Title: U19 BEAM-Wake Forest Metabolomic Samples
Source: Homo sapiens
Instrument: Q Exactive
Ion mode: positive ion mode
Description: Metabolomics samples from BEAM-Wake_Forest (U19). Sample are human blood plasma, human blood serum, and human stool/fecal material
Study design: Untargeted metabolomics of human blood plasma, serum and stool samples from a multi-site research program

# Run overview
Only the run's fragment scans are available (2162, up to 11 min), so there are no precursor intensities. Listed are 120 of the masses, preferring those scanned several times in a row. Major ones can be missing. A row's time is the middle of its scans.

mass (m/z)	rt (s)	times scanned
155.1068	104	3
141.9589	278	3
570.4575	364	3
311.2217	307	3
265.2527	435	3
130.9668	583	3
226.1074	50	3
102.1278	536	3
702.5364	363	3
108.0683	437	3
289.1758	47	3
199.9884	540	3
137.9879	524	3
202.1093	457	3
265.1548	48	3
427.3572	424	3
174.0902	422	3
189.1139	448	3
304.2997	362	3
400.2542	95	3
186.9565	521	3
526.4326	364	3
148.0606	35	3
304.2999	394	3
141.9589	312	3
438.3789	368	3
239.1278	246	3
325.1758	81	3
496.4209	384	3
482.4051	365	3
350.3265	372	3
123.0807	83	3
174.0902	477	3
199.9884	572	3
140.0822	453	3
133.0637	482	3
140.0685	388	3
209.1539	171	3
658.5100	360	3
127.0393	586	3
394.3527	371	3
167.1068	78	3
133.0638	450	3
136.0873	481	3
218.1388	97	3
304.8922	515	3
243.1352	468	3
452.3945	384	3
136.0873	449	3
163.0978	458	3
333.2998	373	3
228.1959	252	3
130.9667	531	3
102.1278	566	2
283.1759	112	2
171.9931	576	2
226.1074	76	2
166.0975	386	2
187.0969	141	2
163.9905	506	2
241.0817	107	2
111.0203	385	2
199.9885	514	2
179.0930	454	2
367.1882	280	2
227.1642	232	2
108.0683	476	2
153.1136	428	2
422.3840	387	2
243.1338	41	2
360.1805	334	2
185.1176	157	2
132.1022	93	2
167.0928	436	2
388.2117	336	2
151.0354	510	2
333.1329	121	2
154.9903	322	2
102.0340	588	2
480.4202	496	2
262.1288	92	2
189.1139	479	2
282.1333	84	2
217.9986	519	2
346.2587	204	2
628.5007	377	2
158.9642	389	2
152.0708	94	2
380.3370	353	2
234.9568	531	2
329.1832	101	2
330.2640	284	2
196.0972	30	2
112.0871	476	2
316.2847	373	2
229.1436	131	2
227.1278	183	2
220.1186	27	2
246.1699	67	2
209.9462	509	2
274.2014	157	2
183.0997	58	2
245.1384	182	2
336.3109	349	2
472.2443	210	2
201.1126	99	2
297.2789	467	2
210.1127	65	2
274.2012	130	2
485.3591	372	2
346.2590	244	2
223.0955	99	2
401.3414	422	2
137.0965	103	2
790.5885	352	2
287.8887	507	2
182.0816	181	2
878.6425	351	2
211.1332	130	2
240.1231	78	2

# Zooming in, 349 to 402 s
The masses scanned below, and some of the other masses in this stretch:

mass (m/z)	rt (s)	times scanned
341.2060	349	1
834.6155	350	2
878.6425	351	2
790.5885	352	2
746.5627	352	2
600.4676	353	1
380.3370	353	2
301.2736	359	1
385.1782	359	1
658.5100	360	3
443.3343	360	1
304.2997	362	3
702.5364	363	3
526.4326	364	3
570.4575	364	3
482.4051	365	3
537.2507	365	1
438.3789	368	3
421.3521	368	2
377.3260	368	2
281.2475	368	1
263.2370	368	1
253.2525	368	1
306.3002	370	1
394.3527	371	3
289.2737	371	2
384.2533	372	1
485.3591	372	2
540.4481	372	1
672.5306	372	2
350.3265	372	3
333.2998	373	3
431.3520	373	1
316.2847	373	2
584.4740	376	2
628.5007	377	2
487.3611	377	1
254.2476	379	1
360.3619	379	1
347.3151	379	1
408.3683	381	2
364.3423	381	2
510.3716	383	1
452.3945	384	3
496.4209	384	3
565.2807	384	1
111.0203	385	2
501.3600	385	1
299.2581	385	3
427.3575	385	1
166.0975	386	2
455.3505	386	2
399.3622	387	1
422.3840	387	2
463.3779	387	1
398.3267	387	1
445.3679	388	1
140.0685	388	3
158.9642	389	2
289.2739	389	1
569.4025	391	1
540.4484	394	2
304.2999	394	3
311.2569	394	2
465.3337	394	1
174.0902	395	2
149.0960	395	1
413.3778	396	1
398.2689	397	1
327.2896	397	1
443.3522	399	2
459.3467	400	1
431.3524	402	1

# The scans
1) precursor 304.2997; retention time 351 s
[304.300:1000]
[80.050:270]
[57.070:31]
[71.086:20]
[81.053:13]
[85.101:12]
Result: The ion is C21H38N+. Class: Pyridines and derivatives.
Peak assignments:
- 304.300: C21H38N+ precursor
- 85.101: C6H13+
- 80.050: C5H6N+
- 71.086: C5H11+
- 57.070: C4H9+

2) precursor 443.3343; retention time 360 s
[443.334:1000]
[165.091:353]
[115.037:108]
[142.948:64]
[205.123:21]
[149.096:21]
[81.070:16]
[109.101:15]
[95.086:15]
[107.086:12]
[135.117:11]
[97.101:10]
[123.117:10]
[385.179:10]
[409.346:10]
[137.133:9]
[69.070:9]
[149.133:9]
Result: C23H48NaO6+; most likely C23H48O6 as [M+Na]+. No structure assigned. Class: Organooxygen compounds. This ion alone may not settle the call.
Peak assignments:
- 443.334: C23H48NaO6+ precursor
- 165.091: C10H13O2+
- 149.096: C10H13O+
- 115.037: C3H8NaO3+
- 109.101: C8H13+
- 95.086: C7H11+
- 81.070: C6H9+

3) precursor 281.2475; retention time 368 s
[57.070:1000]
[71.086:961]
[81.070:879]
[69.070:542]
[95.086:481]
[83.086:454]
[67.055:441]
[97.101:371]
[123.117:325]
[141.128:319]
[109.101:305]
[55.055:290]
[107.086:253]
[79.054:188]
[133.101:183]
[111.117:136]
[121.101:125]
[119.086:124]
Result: The ion is C18H33O2+. Class: Fatty Acyls.
Peak assignments:
- 141.128: C9H17O+
- 133.101: C10H13+
- 123.117: C9H15+
- 121.101: C9H13+
- 119.086: C9H11+
- 111.117: C8H15+
- 109.101: C8H13+
- 107.086: C8H11+
- 97.101: C7H13+
- 95.086: C7H11+
- 83.086: C6H11+
- 81.070: C6H9+
- 79.054: C6H7+
- 71.086: C5H11+
- 69.070: C5H9+
- 67.055: C5H7+
- 57.070: C4H9+
- 55.055: C4H7+

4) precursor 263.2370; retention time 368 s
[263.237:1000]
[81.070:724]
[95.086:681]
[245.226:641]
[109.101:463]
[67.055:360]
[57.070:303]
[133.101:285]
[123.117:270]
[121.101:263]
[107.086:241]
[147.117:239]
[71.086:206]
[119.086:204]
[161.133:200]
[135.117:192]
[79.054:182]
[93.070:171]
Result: The ion is C18H31O+. Class: Fatty Acyls.
Peak assignments:
- 263.237: C18H31O+ precursor
- 245.226: C18H29+ loss of H2O
- 161.133: C12H17+
- 147.117: C11H15+
- 135.117: C10H15+
- 133.101: C10H13+
- 123.117: C9H15+
- 121.101: C9H13+
- 119.086: C9H11+
- 109.101: C8H13+
- 107.086: C8H11+
- 95.086: C7H11+
- 93.070: C7H9+
- 81.070: C6H9+
- 79.054: C6H7+
- 71.086: C5H11+
- 67.055: C5H7+
- 57.070: C4H9+

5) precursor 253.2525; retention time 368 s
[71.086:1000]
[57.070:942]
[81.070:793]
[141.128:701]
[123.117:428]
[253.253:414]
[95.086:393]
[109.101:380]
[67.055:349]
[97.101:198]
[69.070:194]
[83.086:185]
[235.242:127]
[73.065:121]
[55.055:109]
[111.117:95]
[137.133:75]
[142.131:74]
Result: The ion is C17H33O+. Class: Fatty Acyls.
Peak assignments:
- 253.253: C17H33O+ precursor
- 235.242: C17H31+ loss of H2O
- 141.128: C9H17O+
- 137.133: C10H17+
- 123.117: C9H15+
- 111.117: C8H15+
- 109.101: C8H13+
- 97.101: C7H13+
- 95.086: C7H11+
- 83.086: C6H11+
- 81.070: C6H9+
- 73.065: C4H9O+
- 71.086: C5H11+
- 69.070: C5H9+
- 67.055: C5H7+
- 57.070: C4H9+
- 55.055: C4H7+

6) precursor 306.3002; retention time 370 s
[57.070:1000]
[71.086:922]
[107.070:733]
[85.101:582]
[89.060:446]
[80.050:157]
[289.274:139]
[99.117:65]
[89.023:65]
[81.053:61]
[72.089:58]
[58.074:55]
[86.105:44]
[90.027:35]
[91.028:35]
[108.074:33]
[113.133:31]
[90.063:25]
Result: C17H40NO3+; most likely C17H36O3 as [M+NH4]+. No structure assigned. Class: Organooxygen compounds.
Peak assignments:
- 289.274: C17H37O3+ loss of NH3
- 107.070: C4H11O3+
- 99.117: C7H15+
- 85.101: C6H13+
- 71.086: C5H11+
- 57.070: C4H9+
Chance of each structure for C17H36O3 [M+NH4]+:
- 2-(2-tridecoxyethoxy)ethanol, CCCCCCCCCCCCCOCCOCCO 16%
- something else 84%

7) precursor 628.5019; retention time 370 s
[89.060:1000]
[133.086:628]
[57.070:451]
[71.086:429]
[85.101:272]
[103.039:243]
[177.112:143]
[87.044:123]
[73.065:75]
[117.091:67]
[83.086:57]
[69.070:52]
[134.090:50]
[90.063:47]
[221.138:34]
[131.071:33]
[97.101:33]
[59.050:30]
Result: Level 3: related to the [M+NH4]+ ion of Polidocanol, CCCCCCCCCCCCOCCOCCOCCOCCOCCOCCOCCOCCOCCO, with +C2H4 (+28.0313 Da). Formula C32H66O10, [M+NH4]+. Most simply C2H4 more (chain two carbons longer, or two methyls), position undetermined. Treat the relationship as a lead only.
Peak assignments:
- 221.138: C10H21O5+
- 177.112: C8H17O4+
- 133.086: C6H13O3+
- 131.071: C6H11O3+
- 117.091: C6H13O2+
- 97.101: C7H13+
- 89.060: C4H9O2+
- 87.044: C4H7O2+
- 85.101: C6H13+
- 83.086: C6H11+
- 73.065: C4H9O+
- 71.086: C5H11+
- 69.070: C5H9+
- 57.070: C4H9+

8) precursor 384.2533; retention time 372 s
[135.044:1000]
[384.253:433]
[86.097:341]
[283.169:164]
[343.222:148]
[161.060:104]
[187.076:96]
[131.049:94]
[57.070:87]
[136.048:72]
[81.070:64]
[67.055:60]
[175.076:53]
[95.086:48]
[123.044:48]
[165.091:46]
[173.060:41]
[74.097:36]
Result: C24H33NO3, seen as [M+H]+. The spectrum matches guineensine, CC(C)CNC(=O)C=CC=CCCCCCCC=Cc1ccc2c(c1)OCO2 (MSI level 2). Chain isomers are possible. Compound class: Organoheterocyclic compounds / Benzodioxoles.
Peak assignments:
- 384.253: C24H34NO3+ precursor
- 283.169: C19H23O2+
- 187.076: C12H11O2+
- 175.076: C11H11O2+
- 173.060: C11H9O2+
- 161.060: C10H9O2+
- 135.044: C8H7O2+
- 131.049: C9H7O+
- 123.044: C7H7O2+
- 95.086: C7H11+
- 86.097: C5H12N+
- 81.070: C6H9+
- 74.097: C4H12N+
- 67.055: C5H7+
- 57.070: C4H9+

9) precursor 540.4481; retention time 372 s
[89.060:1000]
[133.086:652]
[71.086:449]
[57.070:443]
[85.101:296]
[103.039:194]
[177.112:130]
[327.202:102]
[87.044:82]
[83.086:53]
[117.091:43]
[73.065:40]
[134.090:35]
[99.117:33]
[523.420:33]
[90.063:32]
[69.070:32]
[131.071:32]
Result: C28H62NO8+; most likely C28H58O8 as [M+NH4]+. No structure assigned. Class: Organooxygen compounds.
Peak assignments:
- 327.202: C14H31O8+
- 117.091: C6H13O2+
- 103.039: C4H7O3+
- 87.044: C4H7O2+
- 85.101: C6H13+
- 83.086: C6H11+
- 71.086: C5H11+
- 57.070: C4H9+
Chance of each structure for C28H58O8 [M+NH4]+:
- CCCCCCCCCCCCCCOCCOCCOCCOCCOCCOCCOCCO 48%
- something else 52%

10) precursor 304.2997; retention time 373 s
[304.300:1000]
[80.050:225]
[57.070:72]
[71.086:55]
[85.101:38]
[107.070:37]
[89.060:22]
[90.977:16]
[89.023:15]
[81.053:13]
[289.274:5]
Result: Cetylpyridinium, CCCCCCCCCCCCCCCC[n+]1ccccc1 or a close isomer (C21H38N, [M]+). Class: Pyridines and derivatives.
Peak assignments:
- 304.300: C21H38N+ precursor
- 85.101: C6H13+
- 80.050: C5H6N+
- 71.086: C5H11+
- 57.070: C4H9+

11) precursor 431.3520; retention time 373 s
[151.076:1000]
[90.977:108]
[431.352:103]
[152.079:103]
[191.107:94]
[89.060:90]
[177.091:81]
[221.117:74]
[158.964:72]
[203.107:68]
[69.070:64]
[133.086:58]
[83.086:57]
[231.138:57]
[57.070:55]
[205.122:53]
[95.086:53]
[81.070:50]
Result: Ion formula probably C28H47O3+.
Peak assignments:
- 431.352: C28H47O3+ precursor
- 231.138: C15H19O2+
- 221.117: C13H17O3+
- 205.122: C13H17O2+
- 203.107: C13H15O2+
- 191.107: C12H15O2+
- 177.091: C11H13O2+
- 151.076: C9H11O2+
- 95.086: C7H11+
- 83.086: C6H11+
- 81.070: C6H9+
- 69.070: C5H9+
- 57.070: C4H9+

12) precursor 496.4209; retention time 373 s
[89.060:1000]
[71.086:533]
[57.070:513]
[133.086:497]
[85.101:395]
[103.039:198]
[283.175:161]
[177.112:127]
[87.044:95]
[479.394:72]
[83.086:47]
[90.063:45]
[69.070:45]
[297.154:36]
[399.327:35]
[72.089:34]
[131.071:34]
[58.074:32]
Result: C26H58NO7+; most likely C26H54O7 as [M+NH4]+. No structure assigned. Class: Organooxygen compounds.
Peak assignments:
- 479.394: C26H55O7+ loss of NH3
- 283.175: C12H27O7+
- 103.039: C4H7O3+
- 87.044: C4H7O2+
- 85.101: C6H13+
- 83.086: C6H11+
- 71.086: C5H11+
- 69.070: C5H9+
- 57.070: C4H9+
Chance of each structure for C26H54O7 [M+NH4]+:
- 3,6,9,12,15,18-Hexaoxadotriacontan-1-ol, CCCCCCCCCCCCCCOCCOCCOCCOCCOCCOCCO 48%
- something else 52%

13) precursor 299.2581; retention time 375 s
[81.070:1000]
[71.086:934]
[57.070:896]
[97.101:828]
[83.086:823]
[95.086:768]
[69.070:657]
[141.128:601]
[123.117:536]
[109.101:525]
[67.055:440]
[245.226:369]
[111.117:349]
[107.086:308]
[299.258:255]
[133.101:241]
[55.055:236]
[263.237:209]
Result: The ion is C18H35O3+. Class: Fatty Acyls.
Peak assignments:
- 299.258: C18H35O3+ precursor
- 263.237: C18H31O+ loss of 2 H2O
- 245.226: C18H29+ loss of 3 H2O
- 141.128: C9H17O+
- 133.101: C10H13+
- 123.117: C9H15+
- 111.117: C8H15+
- 109.101: C8H13+
- 107.086: C8H11+
- 97.101: C7H13+
- 95.086: C7H11+
- 83.086: C6H11+
- 81.070: C6H9+
- 71.086: C5H11+
- 69.070: C5H9+
- 67.055: C5H7+
- 57.070: C4H9+
- 55.055: C4H7+

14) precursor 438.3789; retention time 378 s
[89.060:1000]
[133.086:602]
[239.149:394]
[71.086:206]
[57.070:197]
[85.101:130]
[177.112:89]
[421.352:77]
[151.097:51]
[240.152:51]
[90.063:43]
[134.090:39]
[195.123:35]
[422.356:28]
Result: C23H52NO6+; most likely C23H48O6 as [M+NH4]+. No structure assigned. Class: Organooxygen compounds.
Peak assignments:
- 421.352: C23H49O6+ loss of NH3
- 239.149: C10H23O6+
- 151.097: C6H15O4+
- 85.101: C6H13+
- 71.086: C5H11+
- 57.070: C4H9+

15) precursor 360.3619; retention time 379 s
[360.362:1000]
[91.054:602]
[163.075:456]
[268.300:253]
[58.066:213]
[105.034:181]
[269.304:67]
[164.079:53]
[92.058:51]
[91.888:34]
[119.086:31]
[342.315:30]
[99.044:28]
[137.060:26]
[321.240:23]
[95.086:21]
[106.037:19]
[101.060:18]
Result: Cetalkonium, CCCCCCCCCCCCCCCC[N+](C)(C)Cc1ccccc1 or a close isomer (C25H46N, [M]+). Class: Benzene and substituted derivatives.
Peak assignments:
- 360.362: C25H46N+ precursor
- 268.300: C18H38N+ loss of C7H8
- 119.086: C9H11+
- 91.054: C7H7+
- 58.066: C3H8N+

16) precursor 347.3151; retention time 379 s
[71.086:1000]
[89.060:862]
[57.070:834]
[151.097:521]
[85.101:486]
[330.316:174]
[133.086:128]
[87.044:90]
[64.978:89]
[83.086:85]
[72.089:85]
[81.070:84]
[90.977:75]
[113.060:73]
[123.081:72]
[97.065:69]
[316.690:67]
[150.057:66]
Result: Tentatively 2-[2-(2-tetradecoxyethoxy)ethoxy]ethanol, CCCCCCCCCCCCCCOCCOCCOCCO or a related isomer (C20H42O4, [M+H]+). Class: Organooxygen compounds.
Peak assignments:
- 151.097: C6H15O4+
- 123.081: C8H11O+
- 113.060: C6H9O2+
- 97.065: C6H9O+
- 87.044: C4H7O2+
- 85.101: C6H13+
- 83.086: C6H11+
- 81.070: C6H9+
- 71.086: C5H11+
- 57.070: C4H9+

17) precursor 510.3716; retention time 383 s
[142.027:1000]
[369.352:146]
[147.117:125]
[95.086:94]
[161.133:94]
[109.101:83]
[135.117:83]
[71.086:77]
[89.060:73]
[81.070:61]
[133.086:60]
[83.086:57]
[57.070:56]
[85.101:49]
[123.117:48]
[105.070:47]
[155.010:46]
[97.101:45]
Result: [M+H]+ of C29H52NO4P; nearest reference C12CC=C3CC(OP(=O)(O)OCCN)CCC3(C)C1CCC1(C)C(C(C)CCCC(C)C)CCC21, or a close isomer.
Peak assignments:
- 369.352: C27H45+
- 161.133: C12H17+
- 147.117: C11H15+
- 142.027: C2H9NO4P+
- 135.117: C10H15+
- 123.117: C9H15+
- 109.101: C8H13+
- 105.070: C8H9+
- 97.101: C7H13+
- 95.086: C7H11+
- 83.086: C6H11+
- 81.070: C6H9+
- 71.086: C5H11+

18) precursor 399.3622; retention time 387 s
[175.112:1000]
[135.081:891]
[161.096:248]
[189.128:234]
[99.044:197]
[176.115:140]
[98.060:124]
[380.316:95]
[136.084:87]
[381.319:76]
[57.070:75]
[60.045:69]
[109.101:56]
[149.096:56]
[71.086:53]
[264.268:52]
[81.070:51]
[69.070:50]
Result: The ion is C28H47O+.
Peak assignments:
- 189.128: C13H17O+
- 175.112: C12H15O+
- 161.096: C11H13O+
- 149.096: C10H13O+
- 135.081: C9H11O+
- 109.101: C8H13+
- 81.070: C6H9+
- 71.086: C5H11+
- 69.070: C5H9+
- 57.070: C4H9+
Chance of each structure:
- CC(=CCCC1(C)CCc2ccc(C)c(C)c2O1)CCCC(C)CCCC(C)C as [M+H]+ 15%
- Beta-tocopherol, Cc1cc(O)c(C)c2c1OC(C)(CCCC(C)CCCC(C)CCCC(C)C)CC2 as [M+H-H2O]+ 4%
- something else 81%

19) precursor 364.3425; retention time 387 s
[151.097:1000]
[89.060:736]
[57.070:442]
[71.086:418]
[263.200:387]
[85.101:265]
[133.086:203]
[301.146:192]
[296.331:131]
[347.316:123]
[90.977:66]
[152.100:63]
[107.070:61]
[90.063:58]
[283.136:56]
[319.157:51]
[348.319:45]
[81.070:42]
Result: Elutes with scan 16, and together they fit one molecule, C20H42O4, as [M+H]+ there and [M+NH4]+ here. So this ion is probably C20H46NO4+.
Peak assignments:
- 347.316: C20H43O4+ loss of NH3
- 151.097: C6H15O4+
- 107.070: C4H11O3+
- 85.101: C6H13+
- 81.070: C6H9+
- 71.086: C5H11+
- 57.070: C4H9+
Chance of each structure for C20H42O4 [M+NH4]+:
- 2-[2-(2-tetradecoxyethoxy)ethoxy]ethanol, CCCCCCCCCCCCCCOCCOCCOCCO 44%
- something else 56%

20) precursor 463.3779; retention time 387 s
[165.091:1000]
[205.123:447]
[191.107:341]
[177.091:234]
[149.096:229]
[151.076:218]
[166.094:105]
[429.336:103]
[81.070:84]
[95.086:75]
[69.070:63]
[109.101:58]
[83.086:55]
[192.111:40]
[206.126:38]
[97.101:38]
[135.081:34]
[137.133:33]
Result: C29H51O4+; most likely C29H50O4 as [M+H]+. No structure assigned. Class: Prenol lipids.
Peak assignments:
- 429.336: C28H45O3+
- 205.123: C13H17O2+
- 191.107: C12H15O2+
- 177.091: C11H13O2+
- 165.091: C10H13O2+
- 151.076: C9H11O2+
- 149.096: C10H13O+
- 109.101: C8H13+
- 95.086: C7H11+
- 83.086: C6H11+
- 81.070: C6H9+
- 69.070: C5H9+
Chance of each structure for C29H50O4 [M+H]+:
- Cc1c(C)c2c(c(C)c1O)CCC(C)(CCCC(C)CCCC(C)(O)CCCC(C)(C)O)O2 18%
- Cc1c(C)c2c(c(C)c1O)CCC(C)(CCCC(C)CC(O)CC(C)CCCC(C)(C)O)O2 5%
- CC1=C(C)C(=O)C(CCC(C)(O)CCCC(C)CCCC(C)CCCC(C)CO)=C(C)C1=O 5%
- something else 72%

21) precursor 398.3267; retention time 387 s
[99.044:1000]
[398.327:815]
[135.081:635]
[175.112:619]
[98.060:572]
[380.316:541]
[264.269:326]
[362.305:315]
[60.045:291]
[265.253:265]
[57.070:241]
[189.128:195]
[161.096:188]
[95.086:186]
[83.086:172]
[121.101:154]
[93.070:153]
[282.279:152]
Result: Ion formula probably C23H44NO4+.
Peak assignments:
- 398.327: C23H44NO4+ precursor
- 380.316: C23H42NO3+ loss of H2O
- 362.305: C23H40NO2+ loss of 2 H2O
- 282.279: C18H36NO+
- 265.253: C18H33O+
- 264.269: C18H34N+
- 189.128: C13H17O+
- 175.112: C12H15O+
- 161.096: C11H13O+
- 135.081: C9H11O+
- 121.101: C9H13+
- 99.044: C5H7O2+
- 98.060: C5H8NO+
- 95.086: C7H11+
- 93.070: C7H9+
- 83.086: C6H11+
- 60.045: C2H6NO+
- 57.070: C4H9+

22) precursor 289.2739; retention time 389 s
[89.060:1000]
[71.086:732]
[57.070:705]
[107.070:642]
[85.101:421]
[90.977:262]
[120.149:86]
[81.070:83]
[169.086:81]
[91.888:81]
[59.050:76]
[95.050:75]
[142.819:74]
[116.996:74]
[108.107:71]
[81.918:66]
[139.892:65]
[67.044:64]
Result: C17H37O3+; most likely C17H36O3 as [M+H]+. No structure assigned. Class: Organooxygen compounds.
Peak assignments:
- 107.070: C4H11O3+
- 85.101: C6H13+
- 81.070: C6H9+
- 71.086: C5H11+
- 59.050: C3H7O+
- 57.070: C4H9+
Chance of each structure for C17H36O3 [M+H]+:
- 2-(2-tridecoxyethoxy)ethanol, CCCCCCCCCCCCCOCCOCCO 27%
- something else 73%

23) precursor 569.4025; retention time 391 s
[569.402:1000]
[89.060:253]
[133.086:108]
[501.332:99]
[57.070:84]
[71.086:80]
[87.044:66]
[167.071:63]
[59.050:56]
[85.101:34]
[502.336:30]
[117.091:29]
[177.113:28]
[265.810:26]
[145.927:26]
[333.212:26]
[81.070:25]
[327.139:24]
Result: Low-mass fragments fit 167.071 C9H11O3+, 133.086 C6H13O3+, 117.091 C6H13O2+, 89.060 C4H9O2+, 87.044 C4H7O2+, 85.101 C6H13+, 81.070 C6H9+, 71.086 C5H11+, 59.050 C3H7O+, 57.070 C4H9+. Often a marker: 133.086 (polyethylene glycol unit), 89.060 (polyethylene glycol unit); isomers are possible.

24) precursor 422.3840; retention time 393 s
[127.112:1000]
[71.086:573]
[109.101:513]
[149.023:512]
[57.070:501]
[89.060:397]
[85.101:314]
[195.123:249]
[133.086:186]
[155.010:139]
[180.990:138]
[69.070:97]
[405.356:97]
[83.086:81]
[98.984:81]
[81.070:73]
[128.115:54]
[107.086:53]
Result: C23H52NO5+; most likely C23H48O5 as [M+NH4]+. No structure assigned.
Peak assignments:
- 195.123: C8H19O5+
- 127.112: C8H15O+
- 109.101: C8H13+
- 107.086: C8H11+
- 85.101: C6H13+
- 83.086: C6H11+
- 81.070: C6H9+
- 71.086: C5H11+
- 69.070: C5H9+
- 57.070: C4H9+
Chance of each structure for C23H48O5 [M+NH4]+:
- 2-[2-[2-(2-pentadecoxyethoxy)ethoxy]ethoxy]ethanol, CCCCCCCCCCCCCCCOCCOCCOCCOCCO 35%
- CC(C)CCCC(C)CCCC(C)CCOCCOCCOCCOCCO 4%
- something else 61%

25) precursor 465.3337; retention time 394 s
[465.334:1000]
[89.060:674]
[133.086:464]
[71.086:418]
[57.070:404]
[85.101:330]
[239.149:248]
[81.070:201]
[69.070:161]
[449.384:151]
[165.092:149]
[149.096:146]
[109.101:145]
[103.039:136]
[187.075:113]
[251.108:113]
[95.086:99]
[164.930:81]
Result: The ion is C29H46NaO3+. This ion alone may not settle the call.
Peak assignments:
- 465.334: C29H46NaO3+ precursor
- 187.075: C12H11O2+
- 165.092: C10H13O2+
- 149.096: C10H13O+
- 109.101: C8H13+
- 103.039: C4H7O3+
- 95.086: C7H11+
- 85.101: C6H13+
- 81.070: C6H9+
- 71.086: C5H11+
- 69.070: C5H9+
- 57.070: C4H9+

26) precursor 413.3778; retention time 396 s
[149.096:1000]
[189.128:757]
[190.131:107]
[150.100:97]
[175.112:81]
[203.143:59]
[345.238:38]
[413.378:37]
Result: The ion is C29H49O+. Class: Prenol lipids.
Peak assignments:
- 413.378: C29H49O+ precursor
- 203.143: C14H19O+
- 189.128: C13H17O+
- 175.112: C12H15O+
- 149.096: C10H13O+

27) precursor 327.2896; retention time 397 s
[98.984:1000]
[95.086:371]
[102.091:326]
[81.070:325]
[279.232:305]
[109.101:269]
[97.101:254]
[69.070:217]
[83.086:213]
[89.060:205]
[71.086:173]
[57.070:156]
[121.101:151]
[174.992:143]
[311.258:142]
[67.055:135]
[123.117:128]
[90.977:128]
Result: C20H39O3+; most likely C20H38O3 as [M+H]+. No structure assigned.
Peak assignments:
- 311.258: C19H35O3+ loss of CH4
- 279.232: C18H31O2+
- 123.117: C9H15+
- 121.101: C9H13+
- 109.101: C8H13+
- 97.101: C7H13+
- 95.086: C7H11+
- 83.086: C6H11+
- 81.070: C6H9+
- 71.086: C5H11+
- 69.070: C5H9+
- 67.055: C5H7+
- 57.070: C4H9+

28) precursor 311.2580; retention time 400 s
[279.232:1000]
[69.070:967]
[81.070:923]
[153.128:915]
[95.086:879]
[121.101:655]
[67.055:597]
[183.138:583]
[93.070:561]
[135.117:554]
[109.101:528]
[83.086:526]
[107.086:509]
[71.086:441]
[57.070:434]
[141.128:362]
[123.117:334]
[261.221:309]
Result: Comes out with scan 22, and the two masses fit one molecule, C17H36O3, as [M+H]+ there and [M+Na]+ here. Going by this scan only: The ion is C19H35O3+.
Peak assignments:
- 279.232: C18H31O2+ loss of CH4O
- 261.221: C18H29O+
- 183.138: C11H19O2+
- 153.128: C10H17O+
- 141.128: C9H17O+
- 135.117: C10H15+
- 123.117: C9H15+
- 121.101: C9H13+
- 109.101: C8H13+
- 107.086: C8H11+
- 95.086: C7H11+
- 93.070: C7H9+
- 83.086: C6H11+
- 81.070: C6H9+
- 71.086: C5H11+
- 69.070: C5H9+
- 67.055: C5H7+
- 57.070: C4H9+

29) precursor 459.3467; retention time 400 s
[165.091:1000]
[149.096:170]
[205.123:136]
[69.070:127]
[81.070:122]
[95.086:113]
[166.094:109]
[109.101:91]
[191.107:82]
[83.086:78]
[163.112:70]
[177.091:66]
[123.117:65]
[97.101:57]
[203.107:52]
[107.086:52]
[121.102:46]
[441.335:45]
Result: The ion is C29H47O4+. Class: Prenol lipids.
Peak assignments:
- 205.123: C13H17O2+
- 203.107: C13H15O2+
- 191.107: C12H15O2+
- 177.091: C11H13O2+
- 165.091: C10H13O2+
- 163.112: C11H15O+
- 149.096: C10H13O+
- 123.117: C9H15+
- 121.102: C9H13+
- 109.101: C8H13+
- 107.086: C8H11+
- 97.101: C7H13+
- 95.086: C7H11+
- 83.086: C6H11+
- 81.070: C6H9+
- 69.070: C5H9+

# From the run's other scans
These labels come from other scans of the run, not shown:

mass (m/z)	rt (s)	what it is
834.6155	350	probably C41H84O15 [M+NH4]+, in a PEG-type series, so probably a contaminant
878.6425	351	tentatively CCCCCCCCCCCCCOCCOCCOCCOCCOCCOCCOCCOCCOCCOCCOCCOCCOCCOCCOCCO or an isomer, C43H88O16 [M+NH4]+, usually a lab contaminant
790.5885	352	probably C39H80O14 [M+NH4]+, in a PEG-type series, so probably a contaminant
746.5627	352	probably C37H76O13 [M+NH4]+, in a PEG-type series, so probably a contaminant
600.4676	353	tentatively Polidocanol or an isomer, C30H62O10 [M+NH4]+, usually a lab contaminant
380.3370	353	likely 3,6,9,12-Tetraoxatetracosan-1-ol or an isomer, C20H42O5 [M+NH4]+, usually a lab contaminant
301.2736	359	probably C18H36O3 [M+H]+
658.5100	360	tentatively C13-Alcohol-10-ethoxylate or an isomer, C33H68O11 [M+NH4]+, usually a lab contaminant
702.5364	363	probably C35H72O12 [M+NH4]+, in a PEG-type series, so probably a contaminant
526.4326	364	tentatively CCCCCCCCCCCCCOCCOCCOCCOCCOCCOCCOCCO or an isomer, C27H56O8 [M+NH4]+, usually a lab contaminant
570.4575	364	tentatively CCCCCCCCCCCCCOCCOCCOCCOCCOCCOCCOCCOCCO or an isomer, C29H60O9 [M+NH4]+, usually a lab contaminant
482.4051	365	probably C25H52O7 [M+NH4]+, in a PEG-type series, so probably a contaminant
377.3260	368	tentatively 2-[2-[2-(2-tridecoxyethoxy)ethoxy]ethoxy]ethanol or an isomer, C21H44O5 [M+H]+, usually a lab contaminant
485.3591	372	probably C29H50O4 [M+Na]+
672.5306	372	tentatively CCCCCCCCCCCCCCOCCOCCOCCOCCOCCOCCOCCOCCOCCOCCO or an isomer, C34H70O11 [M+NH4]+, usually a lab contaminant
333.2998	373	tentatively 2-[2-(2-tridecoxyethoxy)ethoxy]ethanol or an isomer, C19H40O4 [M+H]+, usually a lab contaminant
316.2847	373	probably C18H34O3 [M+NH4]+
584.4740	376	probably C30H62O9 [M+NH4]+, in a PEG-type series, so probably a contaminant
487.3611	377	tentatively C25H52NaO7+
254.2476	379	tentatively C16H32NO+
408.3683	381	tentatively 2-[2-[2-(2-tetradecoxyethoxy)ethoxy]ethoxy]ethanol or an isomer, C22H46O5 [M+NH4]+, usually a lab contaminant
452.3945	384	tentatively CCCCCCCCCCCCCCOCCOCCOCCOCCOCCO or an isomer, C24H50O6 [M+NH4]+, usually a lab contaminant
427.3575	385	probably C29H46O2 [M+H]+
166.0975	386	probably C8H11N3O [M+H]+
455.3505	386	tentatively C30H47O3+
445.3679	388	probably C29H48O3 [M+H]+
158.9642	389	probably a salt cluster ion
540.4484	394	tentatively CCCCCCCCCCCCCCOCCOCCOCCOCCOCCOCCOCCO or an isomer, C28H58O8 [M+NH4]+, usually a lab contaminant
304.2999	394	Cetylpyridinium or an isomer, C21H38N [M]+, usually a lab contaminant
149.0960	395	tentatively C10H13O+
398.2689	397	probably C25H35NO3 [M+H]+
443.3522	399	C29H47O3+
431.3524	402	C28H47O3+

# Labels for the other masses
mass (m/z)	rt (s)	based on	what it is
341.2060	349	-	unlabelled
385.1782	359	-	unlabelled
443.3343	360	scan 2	probably C23H48O6 [M+Na]+
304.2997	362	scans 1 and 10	Cetylpyridinium or an isomer, C21H38N [M]+, usually a lab contaminant
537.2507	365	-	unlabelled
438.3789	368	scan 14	probably C23H48O6 [M+NH4]+, in a PEG-type series, so probably a contaminant
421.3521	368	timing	probably [M+H]+ of the molecule that gives 438.3789 (C23H48O6), in a PEG-type series, so probably a contaminant
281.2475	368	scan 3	C18H33O2+
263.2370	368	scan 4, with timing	probably [M+H-2H2O]+ of the molecule that gives 316.2847 (C18H34O3)
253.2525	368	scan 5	C17H33O+
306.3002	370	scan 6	probably C17H36O3 [M+NH4]+, in a PEG-type series, so probably a contaminant
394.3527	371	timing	probably [M+NH4]+ of the molecule that gives 377.3260 (C21H44O5), usually a lab contaminant
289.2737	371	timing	probably [M+H]+ of the molecule that gives 306.3002 (C17H36O3), in a PEG-type series, so probably a contaminant
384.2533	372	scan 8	putatively guineensine or an isomer, C24H33NO3 [M+H]+
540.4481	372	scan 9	probably C28H58O8 [M+NH4]+, in a PEG-type series, so probably a contaminant
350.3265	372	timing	probably [M+NH4]+ of the molecule that gives 333.2998 (tentatively 2-[2-(2-tridecoxyethoxy)ethoxy]ethanol or an isomer), usually a lab contaminant
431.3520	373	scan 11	tentatively C28H47O3+
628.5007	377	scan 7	probably C32H66O10 [M+NH4]+, in a PEG-type series, so probably a contaminant
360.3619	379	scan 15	Cetalkonium or an isomer, C25H46N [M]+, usually a lab contaminant
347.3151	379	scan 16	tentatively 2-[2-(2-tetradecoxyethoxy)ethoxy]ethanol or an isomer, C20H42O4 [M+H]+, usually a lab contaminant
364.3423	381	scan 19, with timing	probably [M+NH4]+ of the molecule that gives 347.3151 (tentatively 2-[2-(2-tetradecoxyethoxy)ethoxy]ethanol or an isomer), usually a lab contaminant
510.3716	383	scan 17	tentatively CC(C)CCCC(C)C1CCC2C3CC=C4CC(OP(=O)(O)OCCN)CCC4(C)C3CCC12C or an isomer, C29H52NO4P [M+H]+
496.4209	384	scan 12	probably C26H54O7 [M+NH4]+, in a PEG-type series, so probably a contaminant
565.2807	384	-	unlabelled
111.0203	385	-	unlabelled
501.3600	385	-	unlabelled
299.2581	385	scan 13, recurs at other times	C18H35O3+ (perhaps background, or a peak's tail)
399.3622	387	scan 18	C28H47O+
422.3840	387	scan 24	probably C23H48O5 [M+NH4]+
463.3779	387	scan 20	probably C29H50O4 [M+H]+
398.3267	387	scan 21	tentatively C23H44NO4+
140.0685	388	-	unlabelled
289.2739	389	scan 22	probably C17H36O3 [M+H]+
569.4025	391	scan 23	unlabelled
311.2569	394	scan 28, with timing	C19H35O3+, though it may just be [M+Na]+ of the molecule that gives 289.2739 (C17H36O3)
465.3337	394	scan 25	probably C29H46NaO3+
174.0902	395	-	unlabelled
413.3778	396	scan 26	C29H49O+
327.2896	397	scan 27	probably C20H38O3 [M+H]+
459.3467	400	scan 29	C29H47O4+

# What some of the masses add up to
- At 368 s, 2 masses probably come from one molecule, C23H48O6, in a PEG-type series, so probably a contaminant: 438.3789 [M+NH4]+ and 421.3521 [M+H]+.
- At 368 s, 2 masses probably come from one molecule, tentatively 2-[2-[2-(2-tridecoxyethoxy)ethoxy]ethoxy]ethanol or an isomer (C21H44O5), usually a lab contaminant: 377.3260 [M+H]+ and 394.3527 [M+NH4]+.
- At 370 s, 2 masses probably come from one molecule, C17H36O3, in a PEG-type series, so probably a contaminant: 306.3002 [M+NH4]+ and 289.2737 [M+H]+.
- At 373 s, 2 masses probably come from one molecule, tentatively 2-[2-(2-tridecoxyethoxy)ethoxy]ethanol or an isomer (C19H40O4), usually a lab contaminant: 333.2998 [M+H]+ and 350.3265 [M+NH4]+.
- At 373 s, 2 masses probably come from one molecule, C18H34O3: 316.2847 [M+NH4]+ and 263.2370 [M+H-2H2O]+.
- At 379 s, 2 masses probably come from one molecule, tentatively 2-[2-(2-tetradecoxyethoxy)ethoxy]ethanol or an isomer (C20H42O4), usually a lab contaminant: 347.3151 [M+H]+ and 364.3423 [M+NH4]+.